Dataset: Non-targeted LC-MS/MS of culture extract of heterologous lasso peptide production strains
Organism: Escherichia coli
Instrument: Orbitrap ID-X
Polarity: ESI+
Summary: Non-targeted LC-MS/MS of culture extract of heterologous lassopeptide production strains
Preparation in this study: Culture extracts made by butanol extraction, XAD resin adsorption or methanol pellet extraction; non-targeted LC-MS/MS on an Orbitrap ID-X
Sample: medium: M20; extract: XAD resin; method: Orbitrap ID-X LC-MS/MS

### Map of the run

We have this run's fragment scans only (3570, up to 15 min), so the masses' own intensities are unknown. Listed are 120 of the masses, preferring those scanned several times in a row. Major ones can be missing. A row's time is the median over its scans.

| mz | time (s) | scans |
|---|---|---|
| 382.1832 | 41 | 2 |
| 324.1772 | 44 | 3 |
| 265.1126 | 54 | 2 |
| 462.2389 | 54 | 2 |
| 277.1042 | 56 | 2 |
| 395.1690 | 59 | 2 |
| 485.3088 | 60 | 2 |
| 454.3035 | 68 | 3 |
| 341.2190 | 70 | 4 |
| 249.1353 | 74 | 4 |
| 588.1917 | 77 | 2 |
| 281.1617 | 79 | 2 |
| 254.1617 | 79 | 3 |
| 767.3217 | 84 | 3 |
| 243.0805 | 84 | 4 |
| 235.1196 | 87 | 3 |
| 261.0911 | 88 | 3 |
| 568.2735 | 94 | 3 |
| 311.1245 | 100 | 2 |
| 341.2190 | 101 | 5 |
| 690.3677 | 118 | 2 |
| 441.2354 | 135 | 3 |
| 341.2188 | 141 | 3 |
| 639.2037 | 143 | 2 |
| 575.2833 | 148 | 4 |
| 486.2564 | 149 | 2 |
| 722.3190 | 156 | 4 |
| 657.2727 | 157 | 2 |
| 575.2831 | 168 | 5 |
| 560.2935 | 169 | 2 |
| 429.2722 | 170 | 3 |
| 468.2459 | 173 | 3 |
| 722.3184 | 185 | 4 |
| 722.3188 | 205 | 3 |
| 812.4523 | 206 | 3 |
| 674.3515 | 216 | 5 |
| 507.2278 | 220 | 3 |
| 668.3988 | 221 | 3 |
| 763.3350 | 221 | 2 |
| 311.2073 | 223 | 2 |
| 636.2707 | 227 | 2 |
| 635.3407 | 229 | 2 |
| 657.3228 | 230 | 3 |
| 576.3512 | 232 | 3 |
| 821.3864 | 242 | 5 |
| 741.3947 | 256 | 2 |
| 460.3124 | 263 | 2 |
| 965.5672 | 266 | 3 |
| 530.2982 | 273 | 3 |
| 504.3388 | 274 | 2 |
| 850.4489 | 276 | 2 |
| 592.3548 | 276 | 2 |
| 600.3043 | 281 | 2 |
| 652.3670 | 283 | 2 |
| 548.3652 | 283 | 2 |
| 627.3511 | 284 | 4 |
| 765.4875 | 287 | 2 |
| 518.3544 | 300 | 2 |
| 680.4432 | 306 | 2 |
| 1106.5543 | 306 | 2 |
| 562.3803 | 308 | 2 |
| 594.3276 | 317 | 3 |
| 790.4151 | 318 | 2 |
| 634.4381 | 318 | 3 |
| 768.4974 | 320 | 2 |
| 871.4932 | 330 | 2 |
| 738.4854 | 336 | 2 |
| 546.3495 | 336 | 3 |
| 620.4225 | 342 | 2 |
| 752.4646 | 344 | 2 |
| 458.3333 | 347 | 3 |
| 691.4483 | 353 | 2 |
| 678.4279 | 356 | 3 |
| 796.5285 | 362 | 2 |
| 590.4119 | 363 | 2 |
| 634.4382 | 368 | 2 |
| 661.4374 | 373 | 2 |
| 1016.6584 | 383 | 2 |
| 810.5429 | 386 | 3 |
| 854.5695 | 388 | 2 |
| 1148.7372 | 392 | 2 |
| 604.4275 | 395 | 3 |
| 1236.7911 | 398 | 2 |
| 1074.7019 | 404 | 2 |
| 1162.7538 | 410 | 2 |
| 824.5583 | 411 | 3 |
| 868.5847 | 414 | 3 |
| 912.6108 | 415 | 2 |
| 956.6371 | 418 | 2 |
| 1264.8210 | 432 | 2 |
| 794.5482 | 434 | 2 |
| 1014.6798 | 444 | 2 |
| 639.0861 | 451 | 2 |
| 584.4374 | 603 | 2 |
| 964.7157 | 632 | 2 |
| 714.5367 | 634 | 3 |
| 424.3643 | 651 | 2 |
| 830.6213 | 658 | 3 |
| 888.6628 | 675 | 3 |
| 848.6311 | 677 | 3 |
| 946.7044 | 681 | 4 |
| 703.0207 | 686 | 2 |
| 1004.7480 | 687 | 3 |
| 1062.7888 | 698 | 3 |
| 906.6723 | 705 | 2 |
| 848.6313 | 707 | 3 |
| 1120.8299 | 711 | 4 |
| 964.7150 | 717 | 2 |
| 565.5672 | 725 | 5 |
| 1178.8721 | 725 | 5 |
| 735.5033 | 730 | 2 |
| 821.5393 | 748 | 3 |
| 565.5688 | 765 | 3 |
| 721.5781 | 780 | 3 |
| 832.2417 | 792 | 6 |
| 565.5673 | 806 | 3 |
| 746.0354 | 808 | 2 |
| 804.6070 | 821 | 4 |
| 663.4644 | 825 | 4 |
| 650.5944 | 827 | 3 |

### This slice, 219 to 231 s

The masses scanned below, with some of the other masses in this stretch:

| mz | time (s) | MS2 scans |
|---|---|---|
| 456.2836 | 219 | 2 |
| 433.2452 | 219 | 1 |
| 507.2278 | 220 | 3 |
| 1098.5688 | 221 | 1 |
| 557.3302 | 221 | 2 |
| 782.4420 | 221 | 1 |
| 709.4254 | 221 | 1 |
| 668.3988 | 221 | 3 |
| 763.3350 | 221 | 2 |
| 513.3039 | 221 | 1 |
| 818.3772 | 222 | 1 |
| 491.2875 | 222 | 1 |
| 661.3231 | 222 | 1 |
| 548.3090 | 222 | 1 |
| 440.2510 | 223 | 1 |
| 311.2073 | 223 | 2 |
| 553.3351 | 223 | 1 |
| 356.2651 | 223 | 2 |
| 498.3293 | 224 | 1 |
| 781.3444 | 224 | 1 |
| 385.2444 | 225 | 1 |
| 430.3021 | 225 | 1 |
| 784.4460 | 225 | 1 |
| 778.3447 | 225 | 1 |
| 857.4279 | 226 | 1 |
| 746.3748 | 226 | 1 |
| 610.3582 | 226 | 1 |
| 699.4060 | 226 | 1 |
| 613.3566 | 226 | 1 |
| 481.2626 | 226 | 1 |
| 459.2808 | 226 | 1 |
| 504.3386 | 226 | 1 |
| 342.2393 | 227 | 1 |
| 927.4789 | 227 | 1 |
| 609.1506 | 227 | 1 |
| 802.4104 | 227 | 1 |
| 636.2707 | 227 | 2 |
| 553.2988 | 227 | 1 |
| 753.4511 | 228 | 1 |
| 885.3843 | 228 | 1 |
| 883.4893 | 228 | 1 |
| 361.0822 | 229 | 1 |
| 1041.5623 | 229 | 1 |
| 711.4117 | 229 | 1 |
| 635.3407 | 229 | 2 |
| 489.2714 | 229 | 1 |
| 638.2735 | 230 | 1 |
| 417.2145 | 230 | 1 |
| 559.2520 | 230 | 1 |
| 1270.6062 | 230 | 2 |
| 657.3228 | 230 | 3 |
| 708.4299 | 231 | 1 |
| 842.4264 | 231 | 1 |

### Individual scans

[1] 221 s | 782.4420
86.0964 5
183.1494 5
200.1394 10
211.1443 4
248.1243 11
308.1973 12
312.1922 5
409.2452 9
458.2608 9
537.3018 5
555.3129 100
Assigned ions: 555.3129 C25H43N6O8+, 308.1973 C16H26N3O3+, 248.1243 C9H18N3O5+. Likely formula C35H59N9O11 ([M+H]+, ion C35H60N9O11+). (p = 0.98). Likely class: Polypeptides.
Candidates for C35H59N9O11 [M+H]+, with the chance of each: 43% CCC(C)C(NC(=O)C(N)CC(N)=O)C(=O)N1CCCC1C(=O)N1CCCC1C(=O)NC(CC(C)C)C(=O)NC(C(=O)NC(CCC(N)=O)C(=O)O)C(C)O | 57% something else

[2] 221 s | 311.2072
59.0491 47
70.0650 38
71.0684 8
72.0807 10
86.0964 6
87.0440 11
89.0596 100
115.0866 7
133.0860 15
Small ions: 89.0596 C4H9O2+, 87.0440 C4H7O2+, 72.0807 C4H10N+, 70.0650 C4H8N+, 59.0491 C3H7O+.

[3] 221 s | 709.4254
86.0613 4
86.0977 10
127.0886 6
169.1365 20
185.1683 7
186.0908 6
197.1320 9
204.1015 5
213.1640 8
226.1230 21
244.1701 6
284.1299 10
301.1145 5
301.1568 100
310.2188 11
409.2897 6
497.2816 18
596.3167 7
Likely formula C33H56N8O9 ([M+H]+, ion C33H57N8O9+). (p = 0.81)

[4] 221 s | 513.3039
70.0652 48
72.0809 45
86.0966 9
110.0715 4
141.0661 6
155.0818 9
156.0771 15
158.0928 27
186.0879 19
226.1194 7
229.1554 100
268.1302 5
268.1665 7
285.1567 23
Assigned product ions: 229.1554 C11H21N2O3+, 72.0809 C4H10N+, 70.0652 C4H8N+. Tentative composition C23H41N6O7+. (p = 0.59)

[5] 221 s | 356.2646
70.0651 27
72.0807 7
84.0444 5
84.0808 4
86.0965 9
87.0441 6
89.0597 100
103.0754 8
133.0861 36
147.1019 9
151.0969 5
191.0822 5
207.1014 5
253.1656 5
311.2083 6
Tentative composition C16H38NO7+. (p = 0.70)

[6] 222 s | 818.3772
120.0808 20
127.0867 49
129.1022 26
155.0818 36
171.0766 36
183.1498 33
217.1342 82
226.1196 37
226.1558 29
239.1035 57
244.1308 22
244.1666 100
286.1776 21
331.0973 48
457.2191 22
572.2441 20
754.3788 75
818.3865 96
Small ions: 171.0766 C7H11N2O3+, 155.0818 C7H11N2O2+, 129.1022 C6H13N2O+, 127.0867 C6H11N2O+, 120.0808 C8H10N+.

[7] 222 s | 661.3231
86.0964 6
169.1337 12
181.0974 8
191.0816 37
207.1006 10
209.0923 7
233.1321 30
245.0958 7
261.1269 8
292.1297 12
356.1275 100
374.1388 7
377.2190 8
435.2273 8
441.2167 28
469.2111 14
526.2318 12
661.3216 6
Small ions: 169.1337 C9H17N2O+, 86.0964 C5H12N+.

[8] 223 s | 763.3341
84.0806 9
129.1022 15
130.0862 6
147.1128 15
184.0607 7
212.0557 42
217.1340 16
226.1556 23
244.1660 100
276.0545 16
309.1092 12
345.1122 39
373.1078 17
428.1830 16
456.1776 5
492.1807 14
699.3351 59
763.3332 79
Fragments: 699.3351 C34H47N6O10+, 244.1660 C11H22N3O3+. Tentative composition C35H51N6O11S+. (p = 0.67)

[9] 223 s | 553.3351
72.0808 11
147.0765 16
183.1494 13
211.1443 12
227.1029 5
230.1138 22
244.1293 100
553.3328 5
Fragment formulas: 244.1293 C10H18N3O4+, 230.1138 C9H16N3O4+, 147.0765 C5H11N2O3+. Tentatively CC(C)CC(N)C(=O)N1CCCC1C(=O)NC(C(=O)N1CCCC1C(=O)NC(CCC(N)=O)C(=O)O)C(C)C or a related isomer (C26H44N6O7, [M+H]+). (p = 0.52).
Candidates for C26H44N6O7 [M+H]+, with the chance of each: 32% CC(C)CC(N)C(=O)N1CCCC1C(=O)NC(C(=O)N1CCCC1C(=O)NC(CCC(N)=O)C(=O)O)C(C)C | 68% something else

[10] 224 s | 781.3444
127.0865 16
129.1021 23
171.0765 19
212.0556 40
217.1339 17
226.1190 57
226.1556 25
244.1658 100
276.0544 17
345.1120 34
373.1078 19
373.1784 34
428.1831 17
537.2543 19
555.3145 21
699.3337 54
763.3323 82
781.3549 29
Mass differences fit H2O to 763.3323. Small ions: 171.0765 C7H11N2O3+, 129.1021 C6H13N2O+, 127.0865 C6H11N2O+.

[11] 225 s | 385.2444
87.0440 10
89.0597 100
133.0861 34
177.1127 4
Tentative composition C18H33N4O5+. May be an in-source fragment. (p = 0.77)

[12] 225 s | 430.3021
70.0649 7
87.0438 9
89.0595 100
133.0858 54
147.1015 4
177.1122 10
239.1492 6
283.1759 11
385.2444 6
Tentative composition C19H44NO9+. (p = 0.68).
Candidates for C19H40O9 [M+NH4]+, with the chance of each: 12% CC(C)OCCOCCOCCOCCOCCOCCOCCOCCO | 4% CCCOCCOCCOCCOCCOCCOCCOCCOCCO | 84% something else

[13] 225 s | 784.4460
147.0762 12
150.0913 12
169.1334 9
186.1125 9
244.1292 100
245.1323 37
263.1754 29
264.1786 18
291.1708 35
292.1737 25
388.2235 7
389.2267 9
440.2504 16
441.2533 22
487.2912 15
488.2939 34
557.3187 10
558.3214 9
Small ions: 169.1334 C9H17N2O+, 150.0913 C9H12NO+, 147.0762 C5H11N2O3+.

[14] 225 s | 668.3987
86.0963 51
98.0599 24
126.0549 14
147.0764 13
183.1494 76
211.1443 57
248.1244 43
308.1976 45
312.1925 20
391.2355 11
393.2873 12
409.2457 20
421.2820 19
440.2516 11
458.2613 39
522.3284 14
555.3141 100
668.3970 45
Assigned ions: 555.3141 C25H43N6O8+, 183.1494 C10H19N2O+. Tentatively CCC(C)C(N)C(=O)N1CCCC1C(=O)N1CCCC1C(=O)NC(CC(C)C)C(=O)NC(C(=O)NC(CCC(N)=O)C(=O)O)C(C)O or a related isomer (C31H53N7O9, [M+H]+). (p = 0.52).
Candidates for C31H53N7O9 [M+H]+, with the chance of each: 24% CCC(C)C(N)C(=O)N1CCCC1C(=O)N1CCCC1C(=O)NC(CC(C)C)C(=O)NC(C(=O)NC(CCC(N)=O)C(=O)O)C(C)O | 76% something else

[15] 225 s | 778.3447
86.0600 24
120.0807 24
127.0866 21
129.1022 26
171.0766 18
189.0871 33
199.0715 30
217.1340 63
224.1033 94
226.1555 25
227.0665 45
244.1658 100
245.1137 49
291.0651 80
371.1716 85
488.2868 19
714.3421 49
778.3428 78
Small ions: 171.0766 C7H11N2O3+, 129.1022 C6H13N2O+, 127.0866 C6H11N2O+, 120.0807 C8H10N+, 86.0600 C4H8NO+.

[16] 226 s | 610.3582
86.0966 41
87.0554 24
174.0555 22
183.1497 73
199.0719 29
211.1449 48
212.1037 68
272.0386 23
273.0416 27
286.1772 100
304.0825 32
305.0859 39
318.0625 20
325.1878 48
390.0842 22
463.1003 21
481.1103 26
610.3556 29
Likely formula C28H47N7O8 ([M+H]+, ion C28H48N7O8+). This scan alone may not settle the call. (p = 0.87)

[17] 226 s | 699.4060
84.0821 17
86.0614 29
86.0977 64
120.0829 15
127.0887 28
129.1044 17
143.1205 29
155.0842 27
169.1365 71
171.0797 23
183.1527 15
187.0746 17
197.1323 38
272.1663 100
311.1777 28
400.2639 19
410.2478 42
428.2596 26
Tentative composition C31H55N8O10+. This scan alone may not settle the call.

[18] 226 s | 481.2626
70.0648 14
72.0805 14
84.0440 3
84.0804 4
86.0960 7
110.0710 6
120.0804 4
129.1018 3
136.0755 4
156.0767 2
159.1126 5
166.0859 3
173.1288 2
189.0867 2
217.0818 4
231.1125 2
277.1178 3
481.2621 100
Small ions: 159.1126 C7H15N2O2+, 110.0710 C5H8N3+, 86.0960 C5H12N+, 72.0805 C4H10N+, 70.0648 C4H8N+.

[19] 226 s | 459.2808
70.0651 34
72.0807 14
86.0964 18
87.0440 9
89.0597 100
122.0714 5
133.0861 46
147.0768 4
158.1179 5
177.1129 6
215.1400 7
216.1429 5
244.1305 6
Tentative composition C21H39N4O7+. This scan alone may not settle the call. (p = 0.71)

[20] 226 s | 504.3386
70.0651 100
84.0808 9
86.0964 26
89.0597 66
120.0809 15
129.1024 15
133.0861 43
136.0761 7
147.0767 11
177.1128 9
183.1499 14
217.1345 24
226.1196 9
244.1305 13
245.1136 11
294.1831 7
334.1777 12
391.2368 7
Tentative composition C22H50NO11+. (p = 0.70)

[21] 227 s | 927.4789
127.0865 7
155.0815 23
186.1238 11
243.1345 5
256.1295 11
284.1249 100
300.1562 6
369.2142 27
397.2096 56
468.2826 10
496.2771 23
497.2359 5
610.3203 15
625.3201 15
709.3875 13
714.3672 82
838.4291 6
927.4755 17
Tentative composition C40H67N10O15+. (p = 0.65)

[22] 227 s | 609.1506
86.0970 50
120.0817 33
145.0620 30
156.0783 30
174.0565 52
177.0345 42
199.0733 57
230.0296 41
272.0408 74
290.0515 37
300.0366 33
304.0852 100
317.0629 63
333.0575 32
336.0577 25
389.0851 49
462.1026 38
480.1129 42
Small ions: 86.0970 C5H12N+.

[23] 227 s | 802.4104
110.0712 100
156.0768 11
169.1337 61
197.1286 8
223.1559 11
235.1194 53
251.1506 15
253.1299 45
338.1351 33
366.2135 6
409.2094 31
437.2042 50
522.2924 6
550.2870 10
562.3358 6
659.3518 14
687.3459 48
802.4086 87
Likely formula C37H55N9O11 ([M+H]+, ion C37H56N9O11+). (p = 0.87)

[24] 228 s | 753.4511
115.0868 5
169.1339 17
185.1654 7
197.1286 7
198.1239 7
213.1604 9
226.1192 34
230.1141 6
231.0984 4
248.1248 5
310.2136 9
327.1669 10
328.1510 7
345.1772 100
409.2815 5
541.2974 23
Likely formula C35H60N8O10 ([M+H]+, ion C35H61N8O10+). (p = 0.80).
Candidates for C35H60N8O10 [M+H]+, with the chance of each: 6% CC(C)CC(NC(=O)C(N)C(C)C)C(=O)N1CCCC1C(=O)NC(C(=O)N1CCCC1C(=O)NC(CCC(N)=O)C(=O)NC(C(=O)O)C(C)O)C(C)C (in silico) | 4% CCC(C)C(NC(=O)C(N)C(C)C)C(=O)N1CCCC1C(=O)NC(C(=O)N1CCCC1C(=O)NC(CCC(N)=O)C(=O)NC(C(=O)O)C(C)O)C(C)C (in silico) | 90% something else

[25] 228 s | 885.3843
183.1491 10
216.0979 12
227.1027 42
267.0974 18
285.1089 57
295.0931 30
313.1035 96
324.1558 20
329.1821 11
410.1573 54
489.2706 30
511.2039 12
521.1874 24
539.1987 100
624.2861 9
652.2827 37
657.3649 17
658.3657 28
No confident match or formula.

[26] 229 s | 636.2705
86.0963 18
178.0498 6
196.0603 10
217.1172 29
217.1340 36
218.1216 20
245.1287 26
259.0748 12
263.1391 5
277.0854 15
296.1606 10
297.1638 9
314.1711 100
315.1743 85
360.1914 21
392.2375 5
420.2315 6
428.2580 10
Likely formula C29H41N5O9S ([M+H]+, ion C29H42N5O9S+). (p = 0.85)

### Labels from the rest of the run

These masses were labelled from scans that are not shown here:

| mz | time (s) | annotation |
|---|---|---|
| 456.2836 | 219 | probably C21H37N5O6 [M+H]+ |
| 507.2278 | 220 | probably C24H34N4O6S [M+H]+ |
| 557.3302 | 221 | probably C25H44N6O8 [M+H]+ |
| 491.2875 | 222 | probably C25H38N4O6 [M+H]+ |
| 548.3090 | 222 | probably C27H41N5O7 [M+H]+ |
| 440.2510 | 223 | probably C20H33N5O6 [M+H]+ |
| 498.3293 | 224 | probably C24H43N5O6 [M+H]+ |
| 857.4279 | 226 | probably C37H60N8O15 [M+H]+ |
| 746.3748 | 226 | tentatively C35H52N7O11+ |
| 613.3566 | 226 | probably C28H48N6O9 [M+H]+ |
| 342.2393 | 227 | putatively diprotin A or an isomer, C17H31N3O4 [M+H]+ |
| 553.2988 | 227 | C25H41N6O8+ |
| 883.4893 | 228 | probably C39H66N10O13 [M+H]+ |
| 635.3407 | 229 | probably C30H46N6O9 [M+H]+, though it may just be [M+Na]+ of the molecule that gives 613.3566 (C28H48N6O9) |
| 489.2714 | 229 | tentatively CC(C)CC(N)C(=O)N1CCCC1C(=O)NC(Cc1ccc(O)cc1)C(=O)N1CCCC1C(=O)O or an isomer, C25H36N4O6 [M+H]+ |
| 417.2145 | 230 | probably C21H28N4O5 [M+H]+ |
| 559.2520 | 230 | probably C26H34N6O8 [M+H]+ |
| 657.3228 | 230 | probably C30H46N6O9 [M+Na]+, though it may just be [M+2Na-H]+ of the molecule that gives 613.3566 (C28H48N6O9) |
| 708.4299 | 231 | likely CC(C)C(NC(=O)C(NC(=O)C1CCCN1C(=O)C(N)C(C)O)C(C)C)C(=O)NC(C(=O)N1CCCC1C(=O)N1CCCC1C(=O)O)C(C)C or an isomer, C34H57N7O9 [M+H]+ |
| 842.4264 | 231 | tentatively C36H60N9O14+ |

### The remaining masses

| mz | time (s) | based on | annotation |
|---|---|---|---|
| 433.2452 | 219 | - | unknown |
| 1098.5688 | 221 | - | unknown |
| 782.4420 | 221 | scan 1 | probably C35H59N9O11 [M+H]+ |
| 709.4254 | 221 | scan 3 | probably C33H56N8O9 [M+H]+ |
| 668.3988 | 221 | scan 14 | tentatively CCC(C)C(N)C(=O)N1CCCC1C(=O)N1CCCC1C(=O)NC(CC(C)C)C(=O)NC(C(=O)NC(CCC(N)=O)C(=O)O)C(C)O or an isomer, C31H53N7O9 [M+H]+ |
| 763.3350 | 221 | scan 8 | tentatively C35H51N6O11S+ |
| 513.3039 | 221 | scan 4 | tentatively C23H41N6O7+ |
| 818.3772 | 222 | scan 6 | unknown |
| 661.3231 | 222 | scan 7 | unknown |
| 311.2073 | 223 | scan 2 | unknown |
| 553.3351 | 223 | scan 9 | tentatively CC(C)CC(N)C(=O)N1CCCC1C(=O)NC(C(=O)N1CCCC1C(=O)NC(CCC(N)=O)C(=O)O)C(C)C or an isomer, C26H44N6O7 [M+H]+ |
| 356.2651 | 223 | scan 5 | tentatively C16H38NO7+ |
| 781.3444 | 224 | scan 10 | unknown |
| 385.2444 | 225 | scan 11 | tentatively C18H33N4O5+ |
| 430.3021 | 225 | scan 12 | tentatively C19H44NO9+ |
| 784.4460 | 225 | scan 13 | unknown |
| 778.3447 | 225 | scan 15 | unknown |
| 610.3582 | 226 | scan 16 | probably C28H47N7O8 [M+H]+ |
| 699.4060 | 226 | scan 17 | tentatively C31H55N8O10+ |
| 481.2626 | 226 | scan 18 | unknown |
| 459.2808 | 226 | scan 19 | tentatively C21H39N4O7+ |
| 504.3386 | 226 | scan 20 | tentatively C22H50NO11+ |
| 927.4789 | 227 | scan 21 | tentatively C40H67N10O15+ |
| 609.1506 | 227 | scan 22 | unknown |
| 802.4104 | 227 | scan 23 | probably C37H55N9O11 [M+H]+ |
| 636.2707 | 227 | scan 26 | probably C29H41N5O9S [M+H]+ |
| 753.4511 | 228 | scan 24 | probably C35H60N8O10 [M+H]+ |
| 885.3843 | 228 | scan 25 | unknown |
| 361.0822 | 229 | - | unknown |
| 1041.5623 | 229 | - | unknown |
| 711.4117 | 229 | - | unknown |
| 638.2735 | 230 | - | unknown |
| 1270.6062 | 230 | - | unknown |